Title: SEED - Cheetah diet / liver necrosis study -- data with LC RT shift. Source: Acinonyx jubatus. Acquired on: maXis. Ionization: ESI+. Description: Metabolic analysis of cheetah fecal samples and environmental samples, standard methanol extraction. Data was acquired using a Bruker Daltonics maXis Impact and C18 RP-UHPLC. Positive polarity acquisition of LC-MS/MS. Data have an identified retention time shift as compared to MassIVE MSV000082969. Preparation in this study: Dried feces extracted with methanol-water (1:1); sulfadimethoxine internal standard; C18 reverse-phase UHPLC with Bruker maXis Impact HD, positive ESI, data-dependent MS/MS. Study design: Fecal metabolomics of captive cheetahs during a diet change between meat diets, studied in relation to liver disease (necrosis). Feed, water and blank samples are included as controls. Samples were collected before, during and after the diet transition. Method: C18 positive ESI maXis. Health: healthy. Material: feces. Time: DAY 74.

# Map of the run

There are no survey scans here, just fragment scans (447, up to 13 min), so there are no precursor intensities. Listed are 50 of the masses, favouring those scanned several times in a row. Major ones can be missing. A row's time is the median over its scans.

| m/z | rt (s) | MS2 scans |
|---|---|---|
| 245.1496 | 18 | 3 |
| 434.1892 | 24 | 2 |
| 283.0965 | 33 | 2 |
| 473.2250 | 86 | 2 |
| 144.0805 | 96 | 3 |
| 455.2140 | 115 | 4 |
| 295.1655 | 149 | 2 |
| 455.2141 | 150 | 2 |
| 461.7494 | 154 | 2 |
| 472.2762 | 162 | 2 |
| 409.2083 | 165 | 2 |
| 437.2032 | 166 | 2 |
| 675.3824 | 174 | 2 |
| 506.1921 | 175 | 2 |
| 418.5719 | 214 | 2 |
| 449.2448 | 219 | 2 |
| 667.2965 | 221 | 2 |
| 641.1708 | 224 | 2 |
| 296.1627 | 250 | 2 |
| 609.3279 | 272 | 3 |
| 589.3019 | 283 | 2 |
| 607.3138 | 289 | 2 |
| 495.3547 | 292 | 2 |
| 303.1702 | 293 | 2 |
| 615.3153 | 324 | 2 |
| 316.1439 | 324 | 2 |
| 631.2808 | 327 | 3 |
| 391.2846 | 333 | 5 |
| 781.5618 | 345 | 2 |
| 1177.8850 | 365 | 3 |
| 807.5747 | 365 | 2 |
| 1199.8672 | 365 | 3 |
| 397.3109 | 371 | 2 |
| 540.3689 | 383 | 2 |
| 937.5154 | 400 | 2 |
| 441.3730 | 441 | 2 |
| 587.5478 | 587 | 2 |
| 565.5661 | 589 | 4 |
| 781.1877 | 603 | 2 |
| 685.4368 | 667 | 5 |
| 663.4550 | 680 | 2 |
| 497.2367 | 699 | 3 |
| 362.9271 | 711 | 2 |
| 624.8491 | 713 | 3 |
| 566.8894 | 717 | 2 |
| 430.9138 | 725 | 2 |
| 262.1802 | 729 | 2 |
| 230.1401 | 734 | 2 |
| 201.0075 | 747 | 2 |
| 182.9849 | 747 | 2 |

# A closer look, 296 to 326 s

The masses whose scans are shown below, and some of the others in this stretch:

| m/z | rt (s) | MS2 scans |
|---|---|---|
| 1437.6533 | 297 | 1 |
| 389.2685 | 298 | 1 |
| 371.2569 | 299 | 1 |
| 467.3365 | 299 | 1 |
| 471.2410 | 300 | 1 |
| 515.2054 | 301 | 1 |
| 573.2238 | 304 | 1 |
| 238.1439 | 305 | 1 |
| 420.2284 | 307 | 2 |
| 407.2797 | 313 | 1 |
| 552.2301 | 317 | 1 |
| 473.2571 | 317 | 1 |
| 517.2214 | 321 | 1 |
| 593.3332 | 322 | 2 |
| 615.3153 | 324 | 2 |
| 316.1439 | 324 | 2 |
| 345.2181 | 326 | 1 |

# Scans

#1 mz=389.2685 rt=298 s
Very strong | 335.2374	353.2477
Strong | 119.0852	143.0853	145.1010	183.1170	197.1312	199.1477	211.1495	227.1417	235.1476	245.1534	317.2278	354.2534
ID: Tentatively 7-Ketodeoxycholic acid, CC(CCC(=O)O)C1CCC2C3C(=O)CC4CC(O)CCC4(C)C3CC(O)C12C (C24H38O5, [M+H-H2O]+). Estimated probability 0.61.
Fragment ions: 119.0852 C9H11+; 143.0853 C11H11+; 145.1010 C11H13+; 183.1170 C14H15+; 199.1477 C15H19+; 245.1534 C16H21O2+; 335.2374 C24H31O+ (3 H2O lost); 353.2477 C24H33O2+ (2 H2O lost)
Chance of each structure: 0.61 7-Ketodeoxycholic acid, CC(CCC(=O)O)C1CCC2C3C(=O)CC4CC(O)CCC4(C)C3CC(O)C12C as [M+H-H2O]+; 0.06 3,12-Diketocholanic acid, CC(CCC(=O)O)C1CCC2C3CCC4CC(=O)CCC4(C)C3CC(=O)C12C as [M+H]+; 0.33 something else

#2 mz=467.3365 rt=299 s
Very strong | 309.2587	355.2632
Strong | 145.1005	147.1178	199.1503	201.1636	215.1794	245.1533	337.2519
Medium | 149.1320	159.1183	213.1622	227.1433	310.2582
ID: Ion formula probably C27H47O6+. Estimated probability 0.69. Class: Steroids and steroid derivatives.
Fragment ions: 145.1005 C11H13+; 149.1320 C11H17+; 201.1636 C15H21+; 215.1794 C16H23+; 227.1433 C16H19O+; 245.1533 C16H21O2+; 337.2519 C24H33O+; 355.2632 C24H35O2+
Chance of each structure for C27H46O6 [M+H]+: 0.26 CC(CCC(=O)OCCCO)C1CCC2C3C(O)CC4CC(O)CCC4(C)C3CC(O)C12C; 0.06 COCCOC(=O)CCC(C)C1CCC2C3C(O)CC4CC(O)CCC4(C)C3CC(O)C12C; 0.03 CC(CCC(=O)OCC(O)CO)C1CCC2C3C(O)CC4CC(O)CCC4(C)C3CCC12C (in silico); 0.65 something else

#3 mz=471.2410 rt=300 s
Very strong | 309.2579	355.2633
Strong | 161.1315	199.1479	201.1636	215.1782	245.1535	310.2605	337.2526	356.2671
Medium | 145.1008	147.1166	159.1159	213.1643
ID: Ion C24H39O7S+, likely [M+H]+ of C24H38O7S; structure open. Estimated probability 0.85.
Fragment ions: 145.1008 C11H13+; 147.1166 C11H15+; 159.1159 C12H15+; 161.1315 C12H17+; 199.1479 C15H19+; 201.1636 C15H21+; 213.1643 C16H21+; 245.1535 C16H21O2+; 309.2579 C23H33+
Chance of each structure for C24H38O7S [M+H]+: 0.13 CC(CCC(=O)O)C1CCC2C3CCC4CC(OS(=O)(=O)O)CCC4(C)C3CC(=O)C12C (in silico); 0.87 something else

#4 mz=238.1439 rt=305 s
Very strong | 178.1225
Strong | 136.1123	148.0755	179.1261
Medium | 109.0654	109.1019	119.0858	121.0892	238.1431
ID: Ion C13H20NO3+, likely [M+H]+ of C13H19NO3; structure open. Estimated probability 0.84.
Fragment ions: 109.0654 C7H9O+; 109.1019 C8H13+; 119.0858 C9H11+; 136.1123 C9H14N+; 148.0755 C9H10NO+ (C4H10O2 lost); 178.1225 C11H16NO+ (C2H4O2 lost); 238.1431 precursor

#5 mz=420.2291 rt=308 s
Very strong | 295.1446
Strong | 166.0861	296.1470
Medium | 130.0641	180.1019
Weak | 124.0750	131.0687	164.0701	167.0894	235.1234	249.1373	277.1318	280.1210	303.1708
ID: Ion formula probably C25H30N3O3+. Estimated probability 0.61.
Fragment ions: 130.0641 C9H8N+; 166.0861 C9H12NO2+; 180.1019 C10H14NO2+; 295.1446 C18H19N2O2+

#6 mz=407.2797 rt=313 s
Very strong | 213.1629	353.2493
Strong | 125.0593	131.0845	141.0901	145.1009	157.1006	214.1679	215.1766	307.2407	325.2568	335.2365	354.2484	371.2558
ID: Ion C24H39O5+, likely [M+H]+ of C24H38O5; structure open. This scan alone may not settle the call. Estimated probability 0.89.
Fragment ions: 125.0593 C7H9O2+; 131.0845 C10H11+; 141.0901 C8H13O2+; 145.1009 C11H13+; 157.1006 C12H13+; 213.1629 C16H21+; 307.2407 C23H31+; 335.2365 C24H31O+

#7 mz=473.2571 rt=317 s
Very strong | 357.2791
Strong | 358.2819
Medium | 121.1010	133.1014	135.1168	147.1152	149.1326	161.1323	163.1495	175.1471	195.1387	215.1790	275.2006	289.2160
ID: The ion is C24H41O7S+.

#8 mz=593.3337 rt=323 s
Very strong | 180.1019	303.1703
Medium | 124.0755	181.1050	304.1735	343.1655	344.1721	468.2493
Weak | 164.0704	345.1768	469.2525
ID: Tentatively Urobilinogen, CCC1=C(C)C(Cc2[nH]c(Cc3[nH]c(CC4NC(=O)C(C)=C4CC)c(C)c3CCC(=O)O)c(CCC(=O)O)c2C)NC1=O (C33H44N4O6, [M+H]+). Estimated probability 0.69.
Fragment ions: 124.0755 C7H10NO+; 180.1019 C10H14NO2+; 303.1703 C17H23N2O3+; 343.1655 C19H23N2O4+; 344.1721 C19H24N2O4+•; 468.2493 C26H34N3O5+
Chance of each structure for C33H44N4O6 [M+H]+: 0.69 Urobilinogen, CCC1=C(C)C(Cc2[nH]c(Cc3[nH]c(CC4NC(=O)C(C)=C4CC)c(C)c3CCC(=O)O)c(CCC(=O)O)c2C)NC1=O; 0.06 CCC1=C(C)C(Cc2[nH]c(Cc3[nH]c(CC4NC(=O)C(CC)=C4C)c(C)c3CCC(=O)O)c(CCC(=O)O)c2C)NC1=O; 0.25 something else

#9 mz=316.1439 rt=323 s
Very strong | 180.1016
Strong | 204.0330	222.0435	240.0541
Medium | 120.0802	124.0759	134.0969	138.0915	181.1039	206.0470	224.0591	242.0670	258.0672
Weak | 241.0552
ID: Likely calcium adduct ion: CaC13H26NO5+. Estimated probability 0.51.

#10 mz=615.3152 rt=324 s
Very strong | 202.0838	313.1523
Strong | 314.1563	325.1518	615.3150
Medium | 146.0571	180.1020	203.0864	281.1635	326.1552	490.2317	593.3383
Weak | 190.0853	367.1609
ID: Appears at about the same time as scan 8, and together they fit one molecule, C33H44N4O6, as [M+H]+ there and [M+Na]+ here. Likely Urobilinogen, CCC1=C(C)C(Cc2[nH]c(Cc3[nH]c(CC4NC(=O)C(C)=C4CC)c(C)c3CCC(=O)O)c(CCC(=O)O)c2C)NC1=O (C33H44N4O6, [M+Na]+). Estimated probability 0.72. Class: Tetrapyrroles and derivatives.
Fragment ions: 146.0571 C7H9NNaO+; 180.1020 C10H14NO2+; 202.0838 C10H13NNaO2+; 313.1523 C16H22N2NaO3+; 325.1518 C17H22N2NaO3+; 615.3150 precursor
Chance of each structure for C33H44N4O6 [M+Na]+: 0.72 Urobilinogen, CCC1=C(C)C(Cc2[nH]c(Cc3[nH]c(CC4NC(=O)C(C)=C4CC)c(C)c3CCC(=O)O)c(CCC(=O)O)c2C)NC1=O; 0.08 CCC1=C(C)C(Cc2[nH]c(Cc3[nH]c(CC4NC(=O)C(CC)=C4C)c(C)c3CCC(=O)O)c(CCC(=O)O)c2C)NC1=O; 0.20 something else

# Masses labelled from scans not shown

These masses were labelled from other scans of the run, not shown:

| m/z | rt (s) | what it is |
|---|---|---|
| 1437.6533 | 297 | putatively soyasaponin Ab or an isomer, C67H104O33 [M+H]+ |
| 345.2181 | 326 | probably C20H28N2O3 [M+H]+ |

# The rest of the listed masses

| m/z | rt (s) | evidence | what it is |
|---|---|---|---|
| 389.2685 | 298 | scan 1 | tentatively 7-Ketodeoxycholic acid, C24H38O5 [M+H-H2O]+ |
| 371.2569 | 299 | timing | probably [M+H-2H2O]+ of the molecule that gives 389.2685 (tentatively 7-Ketodeoxycholic acid) |
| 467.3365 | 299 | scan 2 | tentatively C27H47O6+ |
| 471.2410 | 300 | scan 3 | probably C24H38O7S [M+H]+ |
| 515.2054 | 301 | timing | probably [M+2Na-H]+ of the molecule that gives 471.2410 (C24H38O7S) |
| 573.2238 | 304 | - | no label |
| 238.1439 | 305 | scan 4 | probably C13H19NO3 [M+H]+ |
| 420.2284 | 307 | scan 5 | tentatively C25H30N3O3+ |
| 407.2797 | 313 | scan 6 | probably C24H38O5 [M+H]+ |
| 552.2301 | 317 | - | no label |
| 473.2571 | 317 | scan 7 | probably C24H41O7S+ |
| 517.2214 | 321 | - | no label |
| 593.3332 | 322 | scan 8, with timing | probably [M+H]+ of the molecule that gives 615.3153 (likely Urobilinogen) |
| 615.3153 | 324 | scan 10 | likely Urobilinogen, C33H44N4O6 [M+Na]+ |
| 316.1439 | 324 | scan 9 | probably a calcium adduct ion |

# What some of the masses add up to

- At 298 s, 2 masses probably come from one molecule, tentatively 7-Ketodeoxycholic acid (C24H38O5): 389.2685 [M+H-H2O]+ and 371.2569 [M+H-2H2O]+.
- At 300 s, 2 masses probably come from one molecule, C24H38O7S: 471.2410 [M+H]+ and 515.2054 [M+2Na-H]+.
- At 324 s, 2 masses probably come from one molecule, likely Urobilinogen (C33H44N4O6): 615.3153 [M+Na]+ and 593.3332 [M+H]+.